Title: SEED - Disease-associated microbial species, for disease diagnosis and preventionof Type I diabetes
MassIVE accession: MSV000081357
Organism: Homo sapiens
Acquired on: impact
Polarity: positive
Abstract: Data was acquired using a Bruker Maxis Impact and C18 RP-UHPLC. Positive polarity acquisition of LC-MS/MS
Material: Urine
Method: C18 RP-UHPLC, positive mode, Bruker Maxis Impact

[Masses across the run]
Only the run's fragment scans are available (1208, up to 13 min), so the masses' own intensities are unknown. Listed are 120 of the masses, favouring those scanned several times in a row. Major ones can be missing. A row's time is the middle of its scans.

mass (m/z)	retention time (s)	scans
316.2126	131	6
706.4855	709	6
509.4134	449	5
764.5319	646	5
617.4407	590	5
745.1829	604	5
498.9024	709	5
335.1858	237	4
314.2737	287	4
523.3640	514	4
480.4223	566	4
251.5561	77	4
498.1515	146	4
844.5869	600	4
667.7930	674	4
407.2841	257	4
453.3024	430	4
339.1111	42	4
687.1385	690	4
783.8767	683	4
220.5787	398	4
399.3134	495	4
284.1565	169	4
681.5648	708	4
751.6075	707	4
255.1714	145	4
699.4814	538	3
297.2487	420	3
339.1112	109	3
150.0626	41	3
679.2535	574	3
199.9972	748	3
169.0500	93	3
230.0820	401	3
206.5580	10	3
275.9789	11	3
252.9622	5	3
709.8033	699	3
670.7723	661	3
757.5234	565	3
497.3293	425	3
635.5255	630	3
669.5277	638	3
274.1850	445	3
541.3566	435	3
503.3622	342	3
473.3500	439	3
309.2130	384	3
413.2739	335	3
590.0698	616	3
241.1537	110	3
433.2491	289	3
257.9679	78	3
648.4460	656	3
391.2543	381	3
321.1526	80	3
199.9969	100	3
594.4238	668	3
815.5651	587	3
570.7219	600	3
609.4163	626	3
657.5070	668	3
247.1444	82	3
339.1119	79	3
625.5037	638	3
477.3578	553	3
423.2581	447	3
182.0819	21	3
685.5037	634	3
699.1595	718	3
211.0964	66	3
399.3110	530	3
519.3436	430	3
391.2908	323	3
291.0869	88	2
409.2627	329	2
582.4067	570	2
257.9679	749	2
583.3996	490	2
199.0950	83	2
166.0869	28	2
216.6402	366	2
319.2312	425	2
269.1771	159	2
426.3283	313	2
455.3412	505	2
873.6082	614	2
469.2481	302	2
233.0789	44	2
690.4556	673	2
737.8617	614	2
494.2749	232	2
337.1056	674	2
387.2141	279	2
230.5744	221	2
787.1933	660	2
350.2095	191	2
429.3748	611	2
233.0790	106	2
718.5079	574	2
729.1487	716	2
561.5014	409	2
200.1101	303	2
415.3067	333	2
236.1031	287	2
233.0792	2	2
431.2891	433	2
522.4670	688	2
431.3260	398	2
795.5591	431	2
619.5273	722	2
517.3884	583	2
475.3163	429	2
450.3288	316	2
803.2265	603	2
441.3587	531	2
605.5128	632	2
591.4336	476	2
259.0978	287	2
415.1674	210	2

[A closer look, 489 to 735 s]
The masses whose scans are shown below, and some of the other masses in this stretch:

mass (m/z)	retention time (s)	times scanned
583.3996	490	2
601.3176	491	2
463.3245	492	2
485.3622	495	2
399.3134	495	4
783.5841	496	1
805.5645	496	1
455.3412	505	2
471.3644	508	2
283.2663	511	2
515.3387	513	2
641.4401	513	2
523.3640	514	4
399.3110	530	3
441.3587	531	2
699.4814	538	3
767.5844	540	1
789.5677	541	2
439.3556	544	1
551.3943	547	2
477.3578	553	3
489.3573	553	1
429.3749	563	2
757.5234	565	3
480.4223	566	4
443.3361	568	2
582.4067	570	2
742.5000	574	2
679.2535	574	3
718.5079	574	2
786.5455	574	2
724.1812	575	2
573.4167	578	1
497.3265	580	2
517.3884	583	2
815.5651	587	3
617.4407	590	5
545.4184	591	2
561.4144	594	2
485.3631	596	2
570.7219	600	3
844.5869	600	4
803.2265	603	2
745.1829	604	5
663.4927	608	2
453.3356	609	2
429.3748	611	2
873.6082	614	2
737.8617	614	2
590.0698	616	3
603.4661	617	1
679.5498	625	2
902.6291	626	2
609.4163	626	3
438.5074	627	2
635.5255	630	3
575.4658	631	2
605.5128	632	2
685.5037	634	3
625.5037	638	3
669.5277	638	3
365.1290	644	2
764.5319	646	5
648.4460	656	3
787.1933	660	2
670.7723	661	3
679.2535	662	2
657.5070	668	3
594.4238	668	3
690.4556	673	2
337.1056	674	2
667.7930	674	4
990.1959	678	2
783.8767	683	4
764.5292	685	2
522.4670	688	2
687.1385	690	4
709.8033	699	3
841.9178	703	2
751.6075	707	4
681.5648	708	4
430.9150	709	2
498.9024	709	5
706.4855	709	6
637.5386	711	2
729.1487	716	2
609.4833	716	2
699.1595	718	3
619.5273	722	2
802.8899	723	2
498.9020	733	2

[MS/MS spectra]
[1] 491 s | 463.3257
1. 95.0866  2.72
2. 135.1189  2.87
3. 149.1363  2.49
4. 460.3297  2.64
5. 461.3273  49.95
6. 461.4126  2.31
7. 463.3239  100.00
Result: Small ions: 135.1189 C10H15+, 95.0866 C7H11+. No confident formula. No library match.

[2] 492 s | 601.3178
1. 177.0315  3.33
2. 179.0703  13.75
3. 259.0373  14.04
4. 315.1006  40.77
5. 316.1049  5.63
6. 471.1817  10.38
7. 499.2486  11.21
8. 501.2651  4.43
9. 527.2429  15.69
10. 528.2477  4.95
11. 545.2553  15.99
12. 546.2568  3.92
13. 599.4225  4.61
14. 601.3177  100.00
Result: Ion C28H51NaO10P+, likely [M+Na]+ of C28H51O10P; structure open. This scan alone may not settle the call. Confidence 0.71.
Peak formulas, by exact mass:
601.3177 C28H51NaO10P+ precursor
545.2553 C24H43NaO10P+ (C4H8 lost)
527.2429 C24H41NaO9P+ (C4H10O lost)
179.0703 C10H11O3+

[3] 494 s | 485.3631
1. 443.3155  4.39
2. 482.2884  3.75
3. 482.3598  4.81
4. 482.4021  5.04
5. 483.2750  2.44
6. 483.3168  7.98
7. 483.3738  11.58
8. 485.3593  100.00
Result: Tentative composition C29H50NaO4+. Another ion of the same compound would help confirm this.

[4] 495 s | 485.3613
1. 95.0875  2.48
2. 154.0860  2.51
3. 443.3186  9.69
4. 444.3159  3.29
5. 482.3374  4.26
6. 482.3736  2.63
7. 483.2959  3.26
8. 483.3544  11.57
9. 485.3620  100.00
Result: Composition C29H50NaO4+; not identified further. Another ion of the same compound would help confirm this.

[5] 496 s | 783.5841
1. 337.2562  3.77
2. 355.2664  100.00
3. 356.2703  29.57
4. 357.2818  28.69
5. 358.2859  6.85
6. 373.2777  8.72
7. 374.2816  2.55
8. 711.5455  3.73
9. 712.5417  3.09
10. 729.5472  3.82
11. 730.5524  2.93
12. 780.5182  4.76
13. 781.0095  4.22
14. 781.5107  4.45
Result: Ion C48H79O8+, likely [M+H]+ of C48H78O8; structure open. Confidence 0.83.
Possible structures for C48H78O8 [M+H]+ (probability):
CC(CCC(=O)O)C1CCC2C3C(O)CC4CC(OC(=O)CCC(C)C5CCC6C7C(O)CC8CC(O)CCC8(C)C7CC(O)C56C)CCC4(C)C3CCC12C: 42%
CC(CCC(=O)OC1CCC2(C)C(C1)CC(O)C1C2CC(O)C2(C)C(C(C)CCC(=O)O)CCC12)C1CCC2C3CCC4CC(O)CCC4(C)C3CC(O)C12C: 12%
CC(CCC(=O)OC1CCC2(C)C(C1)CC(O)C1C2CC(O)C2(C)C(C(C)CCC(=O)O)CCC12)C1CCC2C3C(O)CC4CC(O)CCC4(C)C3CCC12C: 7%
not listed: 39%
Peak formulas, by exact mass:
373.2777 C24H37O3+
357.2818 C24H37O2+
355.2664 C24H35O2+

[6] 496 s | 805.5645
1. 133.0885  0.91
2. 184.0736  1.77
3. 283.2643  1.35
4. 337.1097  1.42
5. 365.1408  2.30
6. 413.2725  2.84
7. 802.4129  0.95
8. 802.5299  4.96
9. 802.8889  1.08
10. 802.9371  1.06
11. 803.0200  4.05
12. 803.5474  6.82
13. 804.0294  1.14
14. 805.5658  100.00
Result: Appears at about the same time as scan 5, and the two masses fit one molecule, C48H78O8, as [M+H]+ there and [M+Na]+ here. That would make the ion C48H78NaO8+.

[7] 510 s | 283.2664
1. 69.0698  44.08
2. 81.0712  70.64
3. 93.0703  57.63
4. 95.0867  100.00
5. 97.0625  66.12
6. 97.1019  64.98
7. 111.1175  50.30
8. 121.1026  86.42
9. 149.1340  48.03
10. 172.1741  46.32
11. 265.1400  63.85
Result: Tentative composition C18H35O2+. Possibly formed in the source. Confidence 0.52.
Peak formulas, by exact mass:
149.1340 C11H17+
121.1026 C9H13+
111.1175 C8H15+
97.1019 C7H13+
95.0867 C7H11+
93.0703 C7H9+
81.0712 C6H9+
69.0698 C5H9+

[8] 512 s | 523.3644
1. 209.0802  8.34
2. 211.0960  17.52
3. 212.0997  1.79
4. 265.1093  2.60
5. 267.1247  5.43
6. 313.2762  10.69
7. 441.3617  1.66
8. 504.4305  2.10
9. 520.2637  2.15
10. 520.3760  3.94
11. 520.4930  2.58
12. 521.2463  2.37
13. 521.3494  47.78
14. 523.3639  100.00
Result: Composition C28H52NaO7+; not identified further.

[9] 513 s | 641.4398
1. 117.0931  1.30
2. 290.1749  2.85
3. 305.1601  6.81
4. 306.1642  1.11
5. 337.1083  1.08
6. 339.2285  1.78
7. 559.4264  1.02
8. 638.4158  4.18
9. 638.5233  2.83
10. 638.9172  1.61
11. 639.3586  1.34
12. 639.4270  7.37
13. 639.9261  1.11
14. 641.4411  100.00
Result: Small ions: 117.0931 C6H13O2+. Formula candidates: C39H61O7+ 0.12. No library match.

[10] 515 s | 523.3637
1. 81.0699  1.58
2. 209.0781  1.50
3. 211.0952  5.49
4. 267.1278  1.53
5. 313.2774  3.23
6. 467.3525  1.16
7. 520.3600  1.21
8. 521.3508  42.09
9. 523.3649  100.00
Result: Tentative composition C28H52NaO7+.

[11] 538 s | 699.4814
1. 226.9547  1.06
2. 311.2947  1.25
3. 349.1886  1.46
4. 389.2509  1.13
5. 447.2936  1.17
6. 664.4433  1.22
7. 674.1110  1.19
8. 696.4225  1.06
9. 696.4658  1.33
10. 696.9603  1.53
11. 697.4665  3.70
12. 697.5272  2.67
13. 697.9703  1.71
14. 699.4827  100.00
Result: Precursor loses H2O + NH3 to 664.4433. No confident formula. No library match.

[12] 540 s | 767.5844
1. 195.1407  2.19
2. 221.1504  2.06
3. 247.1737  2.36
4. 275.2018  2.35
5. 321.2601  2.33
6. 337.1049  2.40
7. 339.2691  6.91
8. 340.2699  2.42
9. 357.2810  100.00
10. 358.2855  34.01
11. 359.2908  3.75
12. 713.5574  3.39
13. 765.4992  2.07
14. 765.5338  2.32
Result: Ion C48H79O7+, likely [M+H]+ of C48H78O7; structure open. Confidence 0.89.
Possible structures for C48H78O7 [M+H]+ (probability):
CC(CCC(=O)OC1CCC2(C)C(C1)CC(O)C1C2CCC2(C)C(C(C)CCC(=O)O)CCC12)C1CCC2C3C(O)CC4CC(O)CCC4(C)C3CCC12C: 12%
CC(CCC(=O)OC1CCC2(C)C(CCC3C2CC(O)C2(C)C(C(C)CCC(=O)O)CCC32)C1)C1CCC2C3CCC4CC(O)CCC4(C)C3CC(O)C12C: 8%
CC(CCC(=O)O)C1CCC2C3C(O)CC4CC(OC(=O)CCC(C)C5CCC6C7CCC8CC(O)CCC8(C)C7CC(O)C56C)CCC4(C)C3CCC12C: 3%
CC(CCC(=O)OC1CCC2(C)C(C1)CC(O)C1C2CCC2(C)C(C(C)CCC(=O)O)CCC12)C1CCC2C3CC(O)C4CC(O)CCC4(C)C3CCC12C: 3%
CC(CCC(=O)OC1CC2CC(O)CCC2(C)C2CCC3(C)C(C(C)CCC(=O)O)CCC3C12)C1CCC2C3C(O)CC4CC(O)CCC4(C)C3CCC12C: 3%
not listed: 71%
Peak formulas, by exact mass:
357.2810 C24H37O2+
339.2691 C24H35O+

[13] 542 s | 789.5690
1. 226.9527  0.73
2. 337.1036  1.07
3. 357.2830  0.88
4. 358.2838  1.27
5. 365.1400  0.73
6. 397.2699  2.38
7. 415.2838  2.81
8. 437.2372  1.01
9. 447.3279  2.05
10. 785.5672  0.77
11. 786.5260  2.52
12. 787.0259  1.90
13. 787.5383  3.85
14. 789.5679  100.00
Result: Elutes with scan 12, and together they fit one molecule, C48H78O7, as [M+H]+ there and [M+Na]+ here. That would make the ion C48H78NaO7+.
Possible structures for C48H78O7 [M+Na]+ (probability):
CC(CCC(=O)O)C1CCC2C3C(O)CC4CC(OC(=O)CCC(C)C5CCC6C7CCC8CC(O)CCC8(C)C7CC(O)C56C)CCC4(C)C3CCC12C: 12%
CC(CCC(=O)OC1CCC2(C)C(CCC3C2CC(O)C2(C)C(C(C)CCC(=O)O)CCC32)C1)C1CCC2C3CCC4CC(O)CCC4(C)C3CC(O)C12C: 5%
CC(CCC(=O)OC1CCC2(C)C(C1)CC(O)C1C2CCC2(C)C(C(C)CCC(=O)O)CCC12)C1CCC2C3C(O)CC4CC(O)CCC4(C)C3CCC12C: 4%
CC(CCC(=O)OC1CC2CC(O)CCC2(C)C2CCC3(C)C(C(C)CCC(=O)O)CCC3C12)C1CCC2C3C(O)CC4CC(O)CCC4(C)C3CCC12C: 4%
not listed: 75%
Peak formulas, by exact mass:
789.5679 C48H78NaO7+ precursor
437.2372 C27H33O5+
357.2830 C24H37O2+

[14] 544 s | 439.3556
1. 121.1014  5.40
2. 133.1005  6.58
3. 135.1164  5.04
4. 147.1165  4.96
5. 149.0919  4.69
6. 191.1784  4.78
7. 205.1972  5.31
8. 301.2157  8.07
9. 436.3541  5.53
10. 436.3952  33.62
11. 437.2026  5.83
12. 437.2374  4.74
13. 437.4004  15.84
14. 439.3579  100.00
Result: Tentative composition C30H47O2+. This scan alone may not settle the call.

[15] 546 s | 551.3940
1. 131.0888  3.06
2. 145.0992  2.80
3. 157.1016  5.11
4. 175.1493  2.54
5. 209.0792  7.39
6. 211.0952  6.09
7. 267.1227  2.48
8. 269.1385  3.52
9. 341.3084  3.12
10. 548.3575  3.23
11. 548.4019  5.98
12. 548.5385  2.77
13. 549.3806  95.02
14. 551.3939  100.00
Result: Tentative composition C30H56NaO7+.

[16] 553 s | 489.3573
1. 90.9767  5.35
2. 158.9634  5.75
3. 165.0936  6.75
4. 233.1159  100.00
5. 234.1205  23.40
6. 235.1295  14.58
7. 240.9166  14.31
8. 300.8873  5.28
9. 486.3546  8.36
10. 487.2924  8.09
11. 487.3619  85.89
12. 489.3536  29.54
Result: Composition C28H50NaO5+; not identified further. This scan alone may not settle the call.

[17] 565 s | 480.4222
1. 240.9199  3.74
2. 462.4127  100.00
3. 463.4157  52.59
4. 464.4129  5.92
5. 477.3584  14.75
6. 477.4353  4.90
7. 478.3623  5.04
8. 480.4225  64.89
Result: Tentative composition C33H54NO+. Confidence 0.63.
Peak formulas, by exact mass:
480.4225 C33H54NO+ precursor
462.4127 C33H52N+ (H2O lost)

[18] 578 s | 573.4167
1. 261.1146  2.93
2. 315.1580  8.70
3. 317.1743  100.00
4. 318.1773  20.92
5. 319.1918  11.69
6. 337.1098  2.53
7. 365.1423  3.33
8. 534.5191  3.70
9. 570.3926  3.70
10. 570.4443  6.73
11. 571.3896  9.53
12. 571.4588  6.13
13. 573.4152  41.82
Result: Ion C33H58NaO6+, likely [M+Na]+ of C33H58O6; structure open. Confidence 0.88.
Peak formulas, by exact mass:
573.4152 C33H58NaO6+ precursor
317.1743 C17H26NaO4+

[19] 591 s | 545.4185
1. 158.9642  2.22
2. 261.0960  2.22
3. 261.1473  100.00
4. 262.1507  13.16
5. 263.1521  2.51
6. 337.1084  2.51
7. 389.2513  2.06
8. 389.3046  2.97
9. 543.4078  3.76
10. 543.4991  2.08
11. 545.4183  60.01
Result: Ion C32H58NaO5+, likely [M+Na]+ of C32H58O5; structure open. Confidence 0.88.
Possible structures for C32H58O5 [M+Na]+ (probability):
CCCCCCCCCCCCCCCCCC(=O)OC1CCC(C)C23OC(C)C(CC(O)C12C)C3O (in silico): 4%
CCCCCCCCCCCCCCCCCC(=O)OC1CCC(O)C2CC(=O)OC(C)CCCCC12 (in silico): 3%
CCCCCCCCCCCCCCCCCOC1OC2OC3(C)CCC4C(C)CCC(C1C)C24OO3 (in silico): 3%
not listed: 90%

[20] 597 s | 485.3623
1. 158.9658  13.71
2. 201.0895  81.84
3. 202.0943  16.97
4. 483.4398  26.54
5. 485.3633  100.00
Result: Tentative composition C31H49O4+. This scan alone may not settle the call. Confidence 0.72.
Peak formulas, by exact mass:
485.3633 C31H49O4+ precursor
201.0895 C13H13O2+

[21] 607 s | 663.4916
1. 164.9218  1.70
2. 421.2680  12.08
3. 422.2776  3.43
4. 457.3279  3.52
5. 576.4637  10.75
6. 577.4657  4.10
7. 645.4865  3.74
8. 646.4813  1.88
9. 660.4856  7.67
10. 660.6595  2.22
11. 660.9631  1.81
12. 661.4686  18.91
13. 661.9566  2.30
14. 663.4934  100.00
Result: Composition C36H68N2NaO7+; not identified further. This scan alone may not settle the call.

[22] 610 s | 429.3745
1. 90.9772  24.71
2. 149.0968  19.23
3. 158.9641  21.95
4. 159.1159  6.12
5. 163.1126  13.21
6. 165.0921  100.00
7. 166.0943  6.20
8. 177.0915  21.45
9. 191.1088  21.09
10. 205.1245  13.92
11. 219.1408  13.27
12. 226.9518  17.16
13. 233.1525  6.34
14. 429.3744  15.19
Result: Ion C29H49O2+, likely [M+H]+ of C29H48O2; structure open. This scan alone may not settle the call. Confidence 0.72.
Possible structures (probability):
Cc1c(C)c2c(c(C)c1O)CCC(C)(C=CCC(C)CCCC(C)CCCC(C)C)O2 as [M+H]+: 11%
Cc1c(C)c2c(c(C)c1O)CCC(C)(CCCC(C)CCCC(C)CCCC(C)(C)O)O2 as [M+H-H2O]+: 6%
13-hydroxy-alpha-tocopherol, Cc1c(C)c2c(c(C)c1O)CCC(C)(CCCC(C)CCCC(C)CCCC(C)CO)O2 as [M+H-H2O]+: 3%
not listed: 80%
Peak formulas, by exact mass:
429.3744 C29H49O2+ precursor
233.1525 C15H21O2+
205.1245 C13H17O2+
191.1088 C12H15O2+
177.0915 C11H13O2+
165.0921 C10H13O2+
163.1126 C11H15O+
159.1159 C12H15+
149.0968 C10H13O+

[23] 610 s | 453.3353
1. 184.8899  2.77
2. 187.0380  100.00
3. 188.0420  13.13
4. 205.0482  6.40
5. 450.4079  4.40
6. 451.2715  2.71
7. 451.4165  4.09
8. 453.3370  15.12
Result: Tentative composition C28H46NaO3+.

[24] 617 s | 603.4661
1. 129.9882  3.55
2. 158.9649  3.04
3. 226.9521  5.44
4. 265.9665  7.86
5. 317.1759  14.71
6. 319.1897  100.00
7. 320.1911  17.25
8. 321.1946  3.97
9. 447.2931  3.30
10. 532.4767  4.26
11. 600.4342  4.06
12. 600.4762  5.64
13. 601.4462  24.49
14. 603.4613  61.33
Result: Tentative composition C35H64NaO6+. Confidence 0.58.

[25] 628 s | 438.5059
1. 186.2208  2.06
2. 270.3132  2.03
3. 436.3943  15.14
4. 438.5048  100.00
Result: Tentative composition C30H64N+. This scan alone may not settle the call.

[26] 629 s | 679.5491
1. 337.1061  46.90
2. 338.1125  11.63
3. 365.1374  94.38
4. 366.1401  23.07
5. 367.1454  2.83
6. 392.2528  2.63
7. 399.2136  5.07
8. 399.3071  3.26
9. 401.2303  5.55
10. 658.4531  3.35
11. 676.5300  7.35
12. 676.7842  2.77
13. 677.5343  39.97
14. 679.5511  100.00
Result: Formula candidates: C39H76NaO7+ 0.12. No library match.

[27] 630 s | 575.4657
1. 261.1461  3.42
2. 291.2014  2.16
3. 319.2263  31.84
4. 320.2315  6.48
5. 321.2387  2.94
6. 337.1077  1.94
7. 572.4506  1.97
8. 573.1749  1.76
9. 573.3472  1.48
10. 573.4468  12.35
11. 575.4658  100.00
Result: Tentative composition C34H64NaO5+. Confidence 0.58.
Peak formulas, by exact mass:
575.4658 C34H64NaO5+ precursor
321.2387 C18H34NaO3+
319.2263 C18H32NaO3+

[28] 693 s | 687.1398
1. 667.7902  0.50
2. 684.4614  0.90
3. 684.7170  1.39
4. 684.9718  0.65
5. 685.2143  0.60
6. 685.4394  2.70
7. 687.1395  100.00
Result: Reads as inorganic or metal-containing ion. This scan alone may not settle the call. Confidence 0.77.

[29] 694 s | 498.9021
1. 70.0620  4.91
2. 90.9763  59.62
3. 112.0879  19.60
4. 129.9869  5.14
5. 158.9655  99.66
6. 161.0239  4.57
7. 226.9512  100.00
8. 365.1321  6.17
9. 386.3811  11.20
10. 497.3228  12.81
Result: Reads as salt cluster ion. Confidence 0.96.

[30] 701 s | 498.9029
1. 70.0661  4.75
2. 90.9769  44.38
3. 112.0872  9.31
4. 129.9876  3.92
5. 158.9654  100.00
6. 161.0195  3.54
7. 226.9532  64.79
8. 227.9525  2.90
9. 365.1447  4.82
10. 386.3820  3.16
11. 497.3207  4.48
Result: Reads as salt cluster ion. Confidence 0.96.

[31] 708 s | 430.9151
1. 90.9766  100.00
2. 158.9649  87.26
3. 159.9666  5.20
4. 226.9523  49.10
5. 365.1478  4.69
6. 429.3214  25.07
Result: Reads as salt cluster ion. Confidence 0.80.

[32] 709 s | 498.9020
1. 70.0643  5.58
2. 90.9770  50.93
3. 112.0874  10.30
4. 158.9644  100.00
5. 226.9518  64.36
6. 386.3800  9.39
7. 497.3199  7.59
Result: Reads as salt cluster ion. Confidence 0.96.

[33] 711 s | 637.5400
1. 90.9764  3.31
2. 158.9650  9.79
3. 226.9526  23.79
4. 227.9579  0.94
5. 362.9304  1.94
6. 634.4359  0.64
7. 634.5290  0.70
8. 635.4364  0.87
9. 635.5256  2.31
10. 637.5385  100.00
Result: Reads as inorganic or metal-containing ion. Confidence 0.80.

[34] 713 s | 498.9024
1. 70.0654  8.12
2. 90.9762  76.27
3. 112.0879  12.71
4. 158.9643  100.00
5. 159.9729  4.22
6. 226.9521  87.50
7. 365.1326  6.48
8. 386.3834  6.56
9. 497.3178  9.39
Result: Reads as salt cluster ion. Confidence 0.96.

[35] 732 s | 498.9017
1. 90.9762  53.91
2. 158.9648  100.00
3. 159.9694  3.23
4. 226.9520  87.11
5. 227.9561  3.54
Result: Reads as salt cluster ion. Confidence 0.96.

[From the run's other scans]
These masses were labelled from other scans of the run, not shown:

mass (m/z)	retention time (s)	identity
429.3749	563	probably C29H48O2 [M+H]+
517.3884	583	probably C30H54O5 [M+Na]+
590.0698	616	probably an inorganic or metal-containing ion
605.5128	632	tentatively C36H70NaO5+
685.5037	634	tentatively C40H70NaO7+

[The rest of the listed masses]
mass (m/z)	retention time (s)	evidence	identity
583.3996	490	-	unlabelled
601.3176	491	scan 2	probably C28H51O10P [M+Na]+
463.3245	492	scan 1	unlabelled
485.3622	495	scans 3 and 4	tentatively C29H50NaO4+
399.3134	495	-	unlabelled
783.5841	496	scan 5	probably C48H78O8 [M+H]+
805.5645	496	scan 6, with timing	probably [M+Na]+ of the molecule that gives 783.5841 (C48H78O8)
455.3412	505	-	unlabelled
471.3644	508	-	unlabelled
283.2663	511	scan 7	tentatively C18H35O2+
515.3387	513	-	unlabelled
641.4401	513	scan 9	unlabelled
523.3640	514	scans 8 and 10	probably C28H52NaO7+
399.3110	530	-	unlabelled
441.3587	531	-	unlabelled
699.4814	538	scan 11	unlabelled
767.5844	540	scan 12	probably C48H78O7 [M+H]+
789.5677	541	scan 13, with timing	probably [M+Na]+ of the molecule that gives 767.5844 (C48H78O7)
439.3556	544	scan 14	tentatively C30H47O2+
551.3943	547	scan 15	tentatively C30H56NaO7+
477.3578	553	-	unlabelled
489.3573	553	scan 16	probably C28H50NaO5+
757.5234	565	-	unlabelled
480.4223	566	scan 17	tentatively C33H54NO+
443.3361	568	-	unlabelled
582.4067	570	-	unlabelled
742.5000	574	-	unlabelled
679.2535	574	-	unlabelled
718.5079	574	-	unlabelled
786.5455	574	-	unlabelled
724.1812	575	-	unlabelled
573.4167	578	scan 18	probably C33H58O6 [M+Na]+
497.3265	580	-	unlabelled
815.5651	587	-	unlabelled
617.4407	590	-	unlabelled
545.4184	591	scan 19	probably C32H58O5 [M+Na]+
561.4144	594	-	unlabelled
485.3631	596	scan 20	tentatively C31H49O4+
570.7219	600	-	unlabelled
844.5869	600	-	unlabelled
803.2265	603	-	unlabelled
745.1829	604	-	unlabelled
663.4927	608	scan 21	probably C36H68N2NaO7+
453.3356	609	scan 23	tentatively C28H46NaO3+
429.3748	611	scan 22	probably C29H48O2 [M+H]+
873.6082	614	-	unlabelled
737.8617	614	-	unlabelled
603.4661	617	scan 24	tentatively C35H64NaO6+
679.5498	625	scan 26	unlabelled
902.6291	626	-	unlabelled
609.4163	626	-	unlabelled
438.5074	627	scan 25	tentatively C30H64N+
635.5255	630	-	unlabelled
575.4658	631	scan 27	tentatively C34H64NaO5+
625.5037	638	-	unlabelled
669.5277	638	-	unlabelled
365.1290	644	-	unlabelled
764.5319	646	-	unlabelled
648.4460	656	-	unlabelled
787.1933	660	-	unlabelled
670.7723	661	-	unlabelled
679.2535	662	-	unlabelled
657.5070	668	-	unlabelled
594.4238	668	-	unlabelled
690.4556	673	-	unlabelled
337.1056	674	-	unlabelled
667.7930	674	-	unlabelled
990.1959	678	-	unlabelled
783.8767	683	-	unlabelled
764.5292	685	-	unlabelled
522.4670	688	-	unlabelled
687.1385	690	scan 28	probably an inorganic or metal-containing ion
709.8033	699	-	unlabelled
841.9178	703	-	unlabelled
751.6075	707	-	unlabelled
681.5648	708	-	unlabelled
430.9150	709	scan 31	probably a salt cluster ion
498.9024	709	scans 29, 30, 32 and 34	probably a salt cluster ion
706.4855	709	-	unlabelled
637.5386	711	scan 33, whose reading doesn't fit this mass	unlabelled
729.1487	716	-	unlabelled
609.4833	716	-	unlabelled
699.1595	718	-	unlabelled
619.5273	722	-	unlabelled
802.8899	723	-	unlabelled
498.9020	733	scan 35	probably a salt cluster ion

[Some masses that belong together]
- At 496 s, 2 masses probably come from one molecule, C48H78O8: 783.5841 [M+H]+ and 805.5645 [M+Na]+.
- At 540 s, 2 masses probably come from one molecule, C48H78O7: 767.5844 [M+H]+ and 789.5677 [M+Na]+.